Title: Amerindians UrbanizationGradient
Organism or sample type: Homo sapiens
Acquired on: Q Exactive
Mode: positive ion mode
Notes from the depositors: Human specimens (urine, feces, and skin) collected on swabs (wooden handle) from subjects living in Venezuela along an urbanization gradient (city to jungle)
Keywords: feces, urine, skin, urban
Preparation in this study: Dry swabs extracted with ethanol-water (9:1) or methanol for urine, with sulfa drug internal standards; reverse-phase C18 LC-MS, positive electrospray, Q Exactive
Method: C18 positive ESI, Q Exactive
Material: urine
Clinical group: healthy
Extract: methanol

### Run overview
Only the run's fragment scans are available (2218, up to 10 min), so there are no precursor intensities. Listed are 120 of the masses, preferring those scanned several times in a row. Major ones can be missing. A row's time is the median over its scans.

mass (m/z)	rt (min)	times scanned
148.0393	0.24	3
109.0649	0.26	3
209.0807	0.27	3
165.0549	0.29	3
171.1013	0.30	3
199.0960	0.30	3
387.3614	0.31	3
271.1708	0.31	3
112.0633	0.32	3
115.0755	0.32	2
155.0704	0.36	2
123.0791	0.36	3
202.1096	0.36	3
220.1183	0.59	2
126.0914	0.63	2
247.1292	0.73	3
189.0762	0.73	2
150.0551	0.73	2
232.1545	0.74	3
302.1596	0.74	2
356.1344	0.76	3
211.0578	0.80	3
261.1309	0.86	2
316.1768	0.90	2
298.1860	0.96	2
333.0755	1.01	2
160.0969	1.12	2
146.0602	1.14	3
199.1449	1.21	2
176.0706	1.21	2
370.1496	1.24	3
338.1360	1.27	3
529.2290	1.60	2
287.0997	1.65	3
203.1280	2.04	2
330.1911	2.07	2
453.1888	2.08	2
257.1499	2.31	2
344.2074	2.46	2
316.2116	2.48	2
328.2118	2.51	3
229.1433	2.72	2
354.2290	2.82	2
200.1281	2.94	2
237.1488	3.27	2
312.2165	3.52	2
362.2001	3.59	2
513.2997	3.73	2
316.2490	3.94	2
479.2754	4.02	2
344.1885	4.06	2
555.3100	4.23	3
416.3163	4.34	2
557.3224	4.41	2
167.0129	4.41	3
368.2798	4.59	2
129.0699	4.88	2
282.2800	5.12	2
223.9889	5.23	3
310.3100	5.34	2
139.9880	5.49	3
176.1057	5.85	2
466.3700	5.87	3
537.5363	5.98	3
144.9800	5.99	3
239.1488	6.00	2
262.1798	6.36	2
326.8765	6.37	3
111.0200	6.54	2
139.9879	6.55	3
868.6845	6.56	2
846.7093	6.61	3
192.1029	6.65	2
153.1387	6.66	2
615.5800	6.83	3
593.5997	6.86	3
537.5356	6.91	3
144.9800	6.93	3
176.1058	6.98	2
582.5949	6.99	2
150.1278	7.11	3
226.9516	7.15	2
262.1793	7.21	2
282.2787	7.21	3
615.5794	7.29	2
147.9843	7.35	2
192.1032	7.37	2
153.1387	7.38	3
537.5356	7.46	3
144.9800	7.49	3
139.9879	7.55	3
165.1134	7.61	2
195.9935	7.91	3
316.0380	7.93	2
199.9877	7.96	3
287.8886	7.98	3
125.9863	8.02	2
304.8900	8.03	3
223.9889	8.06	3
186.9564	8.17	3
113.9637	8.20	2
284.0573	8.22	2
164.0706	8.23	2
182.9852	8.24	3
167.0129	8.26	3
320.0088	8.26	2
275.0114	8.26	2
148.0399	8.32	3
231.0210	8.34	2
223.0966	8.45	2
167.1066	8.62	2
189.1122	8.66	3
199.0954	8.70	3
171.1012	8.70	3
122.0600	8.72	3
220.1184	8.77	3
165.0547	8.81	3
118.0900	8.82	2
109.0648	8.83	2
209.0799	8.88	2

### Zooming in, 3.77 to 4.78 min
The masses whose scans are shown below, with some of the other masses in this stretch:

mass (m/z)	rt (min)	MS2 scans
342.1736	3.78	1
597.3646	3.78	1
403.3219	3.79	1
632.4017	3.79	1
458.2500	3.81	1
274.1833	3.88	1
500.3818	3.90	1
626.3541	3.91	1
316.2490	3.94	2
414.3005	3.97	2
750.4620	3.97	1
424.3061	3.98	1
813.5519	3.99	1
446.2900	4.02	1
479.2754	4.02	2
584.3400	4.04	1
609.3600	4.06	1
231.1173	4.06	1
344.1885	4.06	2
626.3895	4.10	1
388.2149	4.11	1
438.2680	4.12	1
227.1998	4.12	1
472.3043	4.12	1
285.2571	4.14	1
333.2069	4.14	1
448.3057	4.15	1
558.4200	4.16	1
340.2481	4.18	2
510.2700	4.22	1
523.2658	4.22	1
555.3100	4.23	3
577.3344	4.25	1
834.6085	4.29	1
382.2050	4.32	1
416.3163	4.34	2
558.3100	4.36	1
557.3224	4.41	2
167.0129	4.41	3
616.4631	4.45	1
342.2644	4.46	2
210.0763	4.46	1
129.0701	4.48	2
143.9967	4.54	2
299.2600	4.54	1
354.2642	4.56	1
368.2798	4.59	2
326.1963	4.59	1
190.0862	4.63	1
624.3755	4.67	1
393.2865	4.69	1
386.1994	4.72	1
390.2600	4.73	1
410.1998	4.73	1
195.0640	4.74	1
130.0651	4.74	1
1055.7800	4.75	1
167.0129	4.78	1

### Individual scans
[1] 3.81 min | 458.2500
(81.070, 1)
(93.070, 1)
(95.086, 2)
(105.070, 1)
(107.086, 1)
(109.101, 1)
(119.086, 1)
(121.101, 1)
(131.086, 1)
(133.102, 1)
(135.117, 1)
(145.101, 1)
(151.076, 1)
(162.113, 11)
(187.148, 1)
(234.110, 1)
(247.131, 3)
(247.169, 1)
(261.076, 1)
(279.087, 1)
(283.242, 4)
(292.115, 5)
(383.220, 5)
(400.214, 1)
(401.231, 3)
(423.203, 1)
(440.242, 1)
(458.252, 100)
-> Neutral losses: C2H5NO2 to 383.220. Low-mass fragments fit 162.113 C7H16NO3+, 151.076 C9H11O2+, 145.101 C11H13+, 135.117 C10H15+, 133.102 C10H13+, 131.086 C10H11+, 121.101 C9H13+, 119.086 C9H11+, 109.101 C8H13+, 107.086 C8H11+, 105.070 C8H9+, 95.086 C7H11+, 93.070 C7H9+, 81.070 C6H9+. Candidate ion formulas, none certain: C24H37NNaO6+ 0.19.

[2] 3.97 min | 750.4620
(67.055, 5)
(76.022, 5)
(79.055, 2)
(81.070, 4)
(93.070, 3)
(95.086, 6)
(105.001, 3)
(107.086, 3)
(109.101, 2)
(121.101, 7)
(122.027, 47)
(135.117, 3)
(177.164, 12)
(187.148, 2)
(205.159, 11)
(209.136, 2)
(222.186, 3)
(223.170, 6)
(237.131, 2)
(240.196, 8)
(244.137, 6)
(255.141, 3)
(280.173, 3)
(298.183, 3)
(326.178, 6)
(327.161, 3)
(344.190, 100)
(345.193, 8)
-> Low-mass fragments fit 121.101 C9H13+, 95.086 C7H11+.

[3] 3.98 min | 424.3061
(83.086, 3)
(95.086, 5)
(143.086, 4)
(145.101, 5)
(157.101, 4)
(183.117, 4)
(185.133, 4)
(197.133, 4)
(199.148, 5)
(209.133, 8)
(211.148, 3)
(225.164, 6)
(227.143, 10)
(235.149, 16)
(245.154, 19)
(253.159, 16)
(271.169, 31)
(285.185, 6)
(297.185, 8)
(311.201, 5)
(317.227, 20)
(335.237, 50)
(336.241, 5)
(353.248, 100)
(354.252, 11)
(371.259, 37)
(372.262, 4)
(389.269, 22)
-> [M+NH4]+ of C24H38O5; best candidate, uncertain: 7-Ketodeoxycholic acid, CC(CCC(=O)O)C1CCC2C3C(=O)CC4CC(O)CCC4(C)C3CC(O)C12C. (p = 0.67).
Peak assignments: 95.086: C7H11+ | 143.086: C11H11+ | 145.101: C11H13+ | 157.101: C12H13+ | 185.133: C14H17+ | 199.148: C15H19+ | 209.133: C16H17+ | 225.164: C17H21+ | 227.143: C16H19O+ | 311.201: C21H27O2+ | 335.237: C24H31O+ | 353.248: C24H33O2+ | 371.259: C24H35O3+ loss of 2 H2O + NH3 | 389.269: C24H37O4+ loss of H2O + NH3
Possible structures for C24H38O5 [M+NH4]+ (probability): 7-Ketodeoxycholic acid, CC(CCC(=O)O)C1CCC2C3C(=O)CC4CC(O)CCC4(C)C3CC(O)C12C, p=0.67 | something else, p=0.33

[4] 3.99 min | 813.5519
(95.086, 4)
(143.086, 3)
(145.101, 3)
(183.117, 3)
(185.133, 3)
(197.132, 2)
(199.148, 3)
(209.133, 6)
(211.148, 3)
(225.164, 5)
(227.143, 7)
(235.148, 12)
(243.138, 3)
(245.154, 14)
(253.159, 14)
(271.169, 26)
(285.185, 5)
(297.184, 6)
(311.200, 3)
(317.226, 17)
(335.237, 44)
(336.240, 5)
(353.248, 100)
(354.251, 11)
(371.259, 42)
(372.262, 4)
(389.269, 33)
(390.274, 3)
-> Elutes with scan 3, and together they fit one molecule, C24H38O5, as [M+NH4]+ there and [2M+H]+ here. The ion is then C48H77O10+.
Peak assignments: 209.133: C16H17+ | 225.164: C17H21+ | 227.143: C16H19O+ | 235.148: C18H19+ | 245.154: C16H21O2+ | 253.159: C18H21O+ | 271.169: C18H23O2+ | 285.185: C19H25O2+ | 297.184: C20H25O2+ | 317.226: C24H29+ | 335.237: C24H31O+ | 353.248: C24H33O2+ | 371.259: C24H35O3+ | 389.269: C24H37O4+

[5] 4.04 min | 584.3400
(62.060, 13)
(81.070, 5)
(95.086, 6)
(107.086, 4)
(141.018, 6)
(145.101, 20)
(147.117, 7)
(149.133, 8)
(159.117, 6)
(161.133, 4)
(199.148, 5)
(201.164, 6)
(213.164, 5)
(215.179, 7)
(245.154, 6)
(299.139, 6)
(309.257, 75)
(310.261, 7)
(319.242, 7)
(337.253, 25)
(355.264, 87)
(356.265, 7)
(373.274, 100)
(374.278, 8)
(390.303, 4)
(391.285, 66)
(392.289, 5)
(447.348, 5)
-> Likely formula C30H46O10 ([M+NH4]+, ion C30H50NO10+). (p = 0.94).
Peak assignments: 81.070: C6H9+ | 95.086: C7H11+ | 141.018: C6H5O4+ | 145.101: C11H13+ | 147.117: C11H15+ | 149.133: C11H17+ | 159.117: C12H15+ | 161.133: C12H17+ | 199.148: C15H19+ | 201.164: C15H21+ | 213.164: C16H21+ | 215.179: C16H23+ | 245.154: C16H21O2+ | 309.257: C23H33+ | 319.242: C24H31+ | 355.264: C24H35O2+ | 373.274: C24H37O3+ | 391.285: C24H39O4+ loss of C6H11NO6 | 447.348: C28H47O4+ loss of C2H3NO6

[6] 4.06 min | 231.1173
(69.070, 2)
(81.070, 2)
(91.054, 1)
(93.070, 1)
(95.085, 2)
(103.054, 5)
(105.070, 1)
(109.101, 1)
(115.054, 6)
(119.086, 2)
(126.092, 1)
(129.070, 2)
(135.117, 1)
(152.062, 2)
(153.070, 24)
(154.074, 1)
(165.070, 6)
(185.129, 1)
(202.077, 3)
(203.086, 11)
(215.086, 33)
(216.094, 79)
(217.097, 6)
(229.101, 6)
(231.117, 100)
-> The ion is C18H15+. (p = 1.00).
Peak assignments: 103.054: C8H7+ loss of C10H8 | 115.054: C9H7+ loss of C9H8 | 153.070: C12H9+ loss of C6H6 | 165.070: C13H9+ loss of C5H6 | 203.086: C16H11+ loss of C2H4 | 215.086: C17H11+ loss of CH4 | 216.094: C17H12+• | 231.117: precursor

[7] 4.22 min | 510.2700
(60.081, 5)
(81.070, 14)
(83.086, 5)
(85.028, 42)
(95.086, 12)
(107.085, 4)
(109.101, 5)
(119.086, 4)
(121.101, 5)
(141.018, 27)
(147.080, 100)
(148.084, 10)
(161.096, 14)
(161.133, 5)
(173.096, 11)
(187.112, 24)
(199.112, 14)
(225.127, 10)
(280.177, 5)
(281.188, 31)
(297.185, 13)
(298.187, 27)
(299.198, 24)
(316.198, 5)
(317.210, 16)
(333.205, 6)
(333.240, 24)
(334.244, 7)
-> The ion is C26H40NO9+. (p = 0.97).
Peak assignments: 81.070: C6H9+ | 83.086: C6H11+ | 85.028: C4H5O2+ | 95.086: C7H11+ | 107.085: C8H11+ | 109.101: C8H13+ | 119.086: C9H11+ | 121.101: C9H13+ | 141.018: C6H5O4+ | 147.080: C10H11O+ | 161.096: C11H13O+ | 161.133: C12H17+ | 173.096: C12H13O+ | 187.112: C13H15O+ | 199.112: C14H15O+ | 225.127: C16H17O+ | 280.177: C12H26NO6+ | 297.185: C20H25O2+ | 298.187: C12H28NO7+ | 317.210: C20H29O3+ loss of C6H11NO6

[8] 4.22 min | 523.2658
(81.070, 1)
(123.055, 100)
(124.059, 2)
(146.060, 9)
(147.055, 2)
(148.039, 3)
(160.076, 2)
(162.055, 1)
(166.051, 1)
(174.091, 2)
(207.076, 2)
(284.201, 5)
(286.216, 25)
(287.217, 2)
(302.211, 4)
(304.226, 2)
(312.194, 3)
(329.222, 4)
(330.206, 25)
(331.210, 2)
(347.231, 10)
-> Low-mass fragments fit 123.055 C6H7N2O+. Candidate ion formulas, none certain: C26H39N2O9+ 0.31.

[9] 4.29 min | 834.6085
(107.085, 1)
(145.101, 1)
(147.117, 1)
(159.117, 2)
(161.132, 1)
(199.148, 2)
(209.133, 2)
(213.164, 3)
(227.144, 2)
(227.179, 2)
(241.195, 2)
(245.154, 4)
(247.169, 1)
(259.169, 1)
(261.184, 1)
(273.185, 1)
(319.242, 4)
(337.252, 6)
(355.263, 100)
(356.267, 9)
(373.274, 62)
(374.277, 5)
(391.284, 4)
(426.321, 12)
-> The ion is C48H84NO10+. (p = 0.95).
Peak assignments: 245.154: C16H21O2+ | 319.242: C24H31+ | 337.252: C24H33O+ | 355.263: C24H35O2+ | 373.274: C24H37O3+ | 426.321: C24H44NO5+

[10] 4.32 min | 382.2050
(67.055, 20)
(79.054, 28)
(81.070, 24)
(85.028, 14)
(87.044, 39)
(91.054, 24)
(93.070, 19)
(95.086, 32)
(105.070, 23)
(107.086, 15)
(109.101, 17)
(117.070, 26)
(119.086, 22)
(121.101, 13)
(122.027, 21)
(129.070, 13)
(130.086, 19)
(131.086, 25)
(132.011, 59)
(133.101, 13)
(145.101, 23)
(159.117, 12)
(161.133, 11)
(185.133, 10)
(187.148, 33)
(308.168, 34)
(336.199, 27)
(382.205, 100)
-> Best ion formula, uncertain: C20H32NO4S+. (p = 0.80).
Peak assignments: 67.055: C5H7+ | 79.054: C6H7+ | 81.070: C6H9+ | 85.028: C4H5O2+ | 87.044: C4H7O2+ | 91.054: C7H7+ | 93.070: C7H9+ | 95.086: C7H11+ | 105.070: C8H9+ | 107.086: C8H11+ | 109.101: C8H13+ | 117.070: C9H9+ | 119.086: C9H11+ | 121.101: C9H13+ | 122.027: C3H8NO2S+ | 129.070: C10H9+ | 130.086: C6H12NO2+ | 131.086: C10H11+ | 132.011: C4H6NO2S+ | 133.101: C10H13+ | 145.101: C11H13+ | 159.117: C12H15+ | 161.133: C12H17+ | 185.133: C14H17+ loss of C6H15NO4S | 187.148: C14H19+ loss of C6H13NO4S | 308.168: C17H26NO2S+ loss of C3H6O2 | 336.199: C19H30NO2S+ loss of CH2O2 | 382.205: precursor
Possible structures for C20H31NO4S [M+H]+ (probability): C=C1CCCC2(C)CC3OC(=O)C(CNC4(C)CCS(=O)(=O)C4)C3CC12, p=0.39 | something else, p=0.61

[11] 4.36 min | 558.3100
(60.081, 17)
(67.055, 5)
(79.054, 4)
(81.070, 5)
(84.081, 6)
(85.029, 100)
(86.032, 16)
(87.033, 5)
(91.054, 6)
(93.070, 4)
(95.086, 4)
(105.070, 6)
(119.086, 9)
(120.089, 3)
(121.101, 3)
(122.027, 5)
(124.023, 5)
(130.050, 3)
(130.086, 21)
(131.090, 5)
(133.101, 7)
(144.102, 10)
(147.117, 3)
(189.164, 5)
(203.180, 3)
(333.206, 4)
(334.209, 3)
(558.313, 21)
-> Low-mass fragments fit 133.101 C10H13+, 119.086 C9H11+, 105.070 C8H9+, 91.054 C7H7+, 85.029 C4H5O2+, 84.081 C5H10N+, 81.070 C6H9+, 67.055 C5H7+, 60.081 C3H10N+. Commonly read as 85.029 (the acylcarnitine marker), though other structures fit.

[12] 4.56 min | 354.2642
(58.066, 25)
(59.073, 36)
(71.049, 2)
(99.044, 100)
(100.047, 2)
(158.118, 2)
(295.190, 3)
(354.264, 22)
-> Best ion formula, uncertain: C20H36NO4+. (p = 0.79).
Peak assignments: 58.066: C3H8N+ | 99.044: C5H7O2+ | 354.264: precursor

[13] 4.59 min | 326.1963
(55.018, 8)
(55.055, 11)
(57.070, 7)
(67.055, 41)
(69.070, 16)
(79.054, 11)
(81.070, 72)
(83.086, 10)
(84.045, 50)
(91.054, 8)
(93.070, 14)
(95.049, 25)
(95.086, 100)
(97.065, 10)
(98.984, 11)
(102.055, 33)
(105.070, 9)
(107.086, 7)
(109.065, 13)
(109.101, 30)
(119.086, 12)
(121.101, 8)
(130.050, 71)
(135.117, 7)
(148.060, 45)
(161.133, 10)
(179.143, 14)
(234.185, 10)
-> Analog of FA 12:2 amide of aminoadipate; mass difference -14.0157, -CH2. Formula C17H27NO5, [M+H]+. Treat the relationship as a lead only.
Peak assignments: 55.018: C3H3O+ | 55.055: C4H7+ | 67.055: C5H7+ | 69.070: C5H9+ | 79.054: C6H7+ | 81.070: C6H9+ | 83.086: C6H11+ | 84.045: C4H6NO+ | 91.054: C7H7+ | 93.070: C7H9+ | 95.049: C6H7O+ | 95.086: C7H11+ | 97.065: C6H9O+ | 102.055: C4H8NO2+ | 105.070: C8H9+ | 107.086: C8H11+ | 109.065: C7H9O+ | 109.101: C8H13+ | 119.086: C9H11+ | 121.101: C9H13+ | 130.050: C5H8NO3+ loss of C12H20O2 | 135.117: C10H15+ loss of C7H13NO5 | 148.060: C5H10NO4+ loss of C12H18O | 161.133: C12H17+ loss of C5H11NO5 | 179.143: C12H19O+ loss of C5H9NO4 | 234.185: C15H24NO+ loss of C2H4O4

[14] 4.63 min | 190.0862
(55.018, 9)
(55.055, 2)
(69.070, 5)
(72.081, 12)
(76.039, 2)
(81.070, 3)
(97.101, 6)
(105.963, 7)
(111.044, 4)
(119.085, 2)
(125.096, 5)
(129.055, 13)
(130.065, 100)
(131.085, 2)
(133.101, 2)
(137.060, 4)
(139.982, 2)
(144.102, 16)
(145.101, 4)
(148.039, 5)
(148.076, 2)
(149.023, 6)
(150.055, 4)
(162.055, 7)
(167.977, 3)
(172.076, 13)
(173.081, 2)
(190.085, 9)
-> Likely formula C11H11NO2 ([M+H]+, ion C11H12NO2+). (p = 0.90).
Peak assignments: 55.018: C3H3O+ loss of C8H9NO | 69.070: C5H9+ loss of C6H3NO2 | 111.044: C6H7O2+ loss of C5H5N | 130.065: C9H8N+ loss of C2H4O2 | 148.039: C8H6NO2+ loss of C3H6 | 162.055: C9H8NO2+ loss of C2H4 | 172.076: C11H10NO+ loss of H2O | 190.085: precursor
Possible structures for C11H11NO2 [M+H]+ (probability): Indole-3-propionic acid, O=C(O)CCc1c[nH]c2ccccc12, p=0.26 | something else, p=0.74

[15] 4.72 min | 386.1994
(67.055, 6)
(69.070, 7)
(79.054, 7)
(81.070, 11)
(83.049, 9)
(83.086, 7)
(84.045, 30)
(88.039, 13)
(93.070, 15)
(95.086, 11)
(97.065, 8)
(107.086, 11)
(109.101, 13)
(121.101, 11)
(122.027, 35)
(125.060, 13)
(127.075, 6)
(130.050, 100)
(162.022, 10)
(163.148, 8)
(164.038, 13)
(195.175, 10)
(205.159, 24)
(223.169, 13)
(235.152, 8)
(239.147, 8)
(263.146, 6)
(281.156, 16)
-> Best ion formula, uncertain: C19H32NO5S+. (p = 0.84). Likely class: Carboxylic acids and derivatives.
Peak assignments: 67.055: C5H7+ | 69.070: C5H9+ | 79.054: C6H7+ | 81.070: C6H9+ | 83.049: C5H7O+ | 83.086: C6H11+ | 84.045: C4H6NO+ | 88.039: C3H6NO2+ | 93.070: C7H9+ | 95.086: C7H11+ | 97.065: C6H9O+ | 107.086: C8H11+ | 109.101: C8H13+ | 121.101: C9H13+ | 122.027: C3H8NO2S+ | 125.060: C7H9O2+ | 127.075: C7H11O2+ | 130.050: C5H8NO3+ | 162.022: C5H8NO3S+ | 163.148: C12H19+ | 164.038: C5H10NO3S+ | 195.175: C13H23O+ loss of C6H9NO4S | 205.159: C14H21O+ loss of C5H11NO4S | 223.169: C14H23O2+ loss of C5H9NO3S | 235.152: C15H23S+ loss of C4H9NO5 | 239.147: C14H23OS+ loss of C5H9NO4 | 263.146: C16H23OS+ loss of C3H9NO4 | 281.156: C16H25O2S+ loss of C3H7NO3

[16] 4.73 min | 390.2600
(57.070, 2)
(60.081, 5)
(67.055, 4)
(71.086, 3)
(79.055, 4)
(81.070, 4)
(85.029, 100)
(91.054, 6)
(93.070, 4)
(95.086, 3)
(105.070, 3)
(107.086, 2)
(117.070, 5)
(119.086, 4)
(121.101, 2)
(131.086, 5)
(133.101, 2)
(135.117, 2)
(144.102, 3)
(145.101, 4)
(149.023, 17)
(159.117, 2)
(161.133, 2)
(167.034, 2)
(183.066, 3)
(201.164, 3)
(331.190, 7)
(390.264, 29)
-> Likely the lipid CAR 14:2 (C21H37NO4, [M+Na]+). This ion alone may not settle the call. (p = 0.75).
Peak assignments: 60.081: C3H10N+ | 67.055: C5H7+ | 81.070: C6H9+ | 85.029: C4H5O2+ | 91.054: C7H7+ | 117.070: C9H9+ | 119.086: C9H11+ | 131.086: C10H11+ | 149.023: C8H5O3+ | 390.264: precursor

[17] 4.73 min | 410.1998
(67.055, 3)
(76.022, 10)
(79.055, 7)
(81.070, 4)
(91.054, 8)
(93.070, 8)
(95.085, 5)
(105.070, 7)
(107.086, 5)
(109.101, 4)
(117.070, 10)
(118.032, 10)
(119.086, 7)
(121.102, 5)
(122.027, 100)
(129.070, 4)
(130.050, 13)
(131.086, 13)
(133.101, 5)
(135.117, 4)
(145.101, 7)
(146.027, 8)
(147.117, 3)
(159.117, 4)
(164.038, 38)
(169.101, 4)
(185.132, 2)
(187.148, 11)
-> Likely formula C21H31NO5S ([M+H]+, ion C21H32NO5S+). (p = 0.78).
Peak assignments: 76.022: C2H6NS+ | 79.055: C6H7+ | 81.070: C6H9+ | 91.054: C7H7+ | 93.070: C7H9+ | 95.085: C7H11+ | 105.070: C8H9+ | 107.086: C8H11+ | 117.070: C9H9+ | 118.032: C4H8NOS+ | 119.086: C9H11+ | 121.102: C9H13+ | 122.027: C3H8NO2S+ | 129.070: C10H9+ | 130.050: C5H8NO3+ | 131.086: C10H11+ | 133.101: C10H13+ | 145.101: C11H13+ | 146.027: C5H8NO2S+ | 159.117: C12H15+ | 164.038: C5H10NO3S+ | 187.148: C14H19+
Possible structures for C21H31NO5S [M+H]+ (probability): CCCCCC=CC=CC=CC=CC(CC(=O)O)SCC(NC(C)=O)C(=O)O (in silico), p=0.20 | something else, p=0.80

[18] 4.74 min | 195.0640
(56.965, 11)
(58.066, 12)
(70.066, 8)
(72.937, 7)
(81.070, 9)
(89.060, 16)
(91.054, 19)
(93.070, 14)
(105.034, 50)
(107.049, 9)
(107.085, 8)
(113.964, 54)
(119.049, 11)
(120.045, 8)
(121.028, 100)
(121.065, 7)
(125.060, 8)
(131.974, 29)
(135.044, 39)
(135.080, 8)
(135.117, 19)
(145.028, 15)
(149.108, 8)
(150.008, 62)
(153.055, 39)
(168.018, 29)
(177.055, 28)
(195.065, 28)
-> Likely formula C10H10O4 ([M+H]+, ion C10H11O4+). (p = 0.91).
Peak assignments: 81.070: C6H9+ loss of C4H2O4 | 91.054: C7H7+ loss of C3H4O4 | 93.070: C7H9+ loss of C3H2O4 | 105.034: C7H5O+ loss of C3H6O3 | 107.049: C7H7O+ loss of C3H4O3 | 107.085: C8H11+ loss of C2O4 | 119.049: C8H7O+ loss of C2H4O3 | 121.028: C7H5O2+ loss of C3H6O2 | 121.065: C8H9O+ loss of C2H2O3 | 125.060: C7H9O2+ loss of C3H2O2 | 135.044: C8H7O2+ loss of C2H4O2 | 145.028: C9H5O2+ | 153.055: C8H9O3+ loss of C2H2O | 177.055: C10H9O3+ loss of H2O | 195.065: precursor

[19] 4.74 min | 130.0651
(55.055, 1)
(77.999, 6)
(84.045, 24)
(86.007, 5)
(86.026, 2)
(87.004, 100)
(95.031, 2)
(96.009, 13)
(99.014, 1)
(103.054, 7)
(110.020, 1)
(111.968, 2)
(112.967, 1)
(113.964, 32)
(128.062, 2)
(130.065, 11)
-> Best ion formula, uncertain: C9H8N+. Much of the strong signal is not assigned to this ion.

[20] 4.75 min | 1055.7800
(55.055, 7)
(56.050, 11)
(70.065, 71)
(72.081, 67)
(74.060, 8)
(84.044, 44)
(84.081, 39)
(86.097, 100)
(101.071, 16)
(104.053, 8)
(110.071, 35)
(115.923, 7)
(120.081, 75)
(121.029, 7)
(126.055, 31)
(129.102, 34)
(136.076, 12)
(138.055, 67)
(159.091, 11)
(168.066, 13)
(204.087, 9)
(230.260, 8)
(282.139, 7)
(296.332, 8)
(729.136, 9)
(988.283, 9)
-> Low-mass fragments fit 168.066 C8H10NO3+, 159.091 C10H11N2+, 136.076 C8H10NO+, 129.102 C6H13N2O+, 126.055 C6H8NO2+, 120.081 C8H10N+, 110.071 C5H8N3+, 101.071 C4H9N2O+, 86.097 C5H12N+, 84.081 C5H10N+, 84.044 C4H6NO+, 74.060 C3H8NO+, 72.081 C4H10N+, 70.065 C4H8N+, 56.050 C3H6N+, 55.055 C4H7+. Commonly read as 120.081 (phenylalanine immonium), 110.071 (histidine immonium), 86.097 (leucine or isoleucine immonium), though other structures fit.

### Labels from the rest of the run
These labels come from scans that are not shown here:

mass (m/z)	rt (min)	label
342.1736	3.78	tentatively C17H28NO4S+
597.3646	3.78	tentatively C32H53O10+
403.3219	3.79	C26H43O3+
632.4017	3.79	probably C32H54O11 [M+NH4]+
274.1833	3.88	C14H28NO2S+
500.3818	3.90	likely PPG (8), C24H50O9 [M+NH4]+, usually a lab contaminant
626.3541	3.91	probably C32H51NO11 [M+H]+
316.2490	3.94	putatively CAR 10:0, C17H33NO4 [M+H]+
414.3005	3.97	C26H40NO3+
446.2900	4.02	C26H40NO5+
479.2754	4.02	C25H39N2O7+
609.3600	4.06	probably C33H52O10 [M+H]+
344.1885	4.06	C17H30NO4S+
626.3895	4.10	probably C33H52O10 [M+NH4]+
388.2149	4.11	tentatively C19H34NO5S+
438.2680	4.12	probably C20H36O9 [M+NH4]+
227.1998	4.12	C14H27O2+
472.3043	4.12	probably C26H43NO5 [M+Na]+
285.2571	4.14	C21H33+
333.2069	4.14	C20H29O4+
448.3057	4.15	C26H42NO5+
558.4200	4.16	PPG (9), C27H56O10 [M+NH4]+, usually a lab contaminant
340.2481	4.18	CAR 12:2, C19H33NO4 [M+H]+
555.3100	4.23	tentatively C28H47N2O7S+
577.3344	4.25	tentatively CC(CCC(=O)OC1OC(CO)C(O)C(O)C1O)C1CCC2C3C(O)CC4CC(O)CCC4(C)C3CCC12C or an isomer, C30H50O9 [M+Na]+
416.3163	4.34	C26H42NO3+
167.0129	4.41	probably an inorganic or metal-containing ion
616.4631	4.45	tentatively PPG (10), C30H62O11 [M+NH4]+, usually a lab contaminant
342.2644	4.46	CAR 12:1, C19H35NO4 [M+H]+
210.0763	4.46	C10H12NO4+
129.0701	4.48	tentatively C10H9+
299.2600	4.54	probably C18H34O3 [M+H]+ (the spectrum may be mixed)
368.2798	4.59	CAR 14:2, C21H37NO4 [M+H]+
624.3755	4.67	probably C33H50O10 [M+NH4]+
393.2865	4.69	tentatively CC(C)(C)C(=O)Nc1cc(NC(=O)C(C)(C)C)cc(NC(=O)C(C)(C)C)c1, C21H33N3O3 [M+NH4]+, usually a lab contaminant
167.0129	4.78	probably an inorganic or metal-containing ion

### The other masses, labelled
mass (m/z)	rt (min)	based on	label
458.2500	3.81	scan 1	no label
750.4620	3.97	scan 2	no label
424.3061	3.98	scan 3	tentatively 7-Ketodeoxycholic acid, C24H38O5 [M+NH4]+
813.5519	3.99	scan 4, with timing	probably [2M+H]+ of the molecule that gives 424.3061 (tentatively 7-Ketodeoxycholic acid)
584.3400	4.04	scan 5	probably C30H46O10 [M+NH4]+
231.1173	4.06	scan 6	C18H15+
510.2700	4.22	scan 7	C26H40NO9+
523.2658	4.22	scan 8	no label
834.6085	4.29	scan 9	C48H84NO10+
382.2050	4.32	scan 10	tentatively C20H32NO4S+
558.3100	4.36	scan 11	no label
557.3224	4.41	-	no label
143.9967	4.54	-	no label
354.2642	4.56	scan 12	tentatively C20H36NO4+
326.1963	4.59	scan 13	probably C17H27NO5 [M+H]+
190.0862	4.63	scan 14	probably C11H11NO2 [M+H]+
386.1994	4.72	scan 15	tentatively C19H32NO5S+
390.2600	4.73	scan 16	likely CAR 14:2, C21H37NO4 [M+Na]+
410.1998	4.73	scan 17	probably C21H31NO5S [M+H]+
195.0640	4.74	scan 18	probably C10H10O4 [M+H]+
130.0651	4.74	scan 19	tentatively C9H8N+ (the spectrum may be mixed)
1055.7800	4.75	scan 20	no label

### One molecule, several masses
- At 3.98 min, 2 masses probably come from one molecule, tentatively 7-Ketodeoxycholic acid (C24H38O5): 424.3061 [M+NH4]+ and 813.5519 [2M+H]+.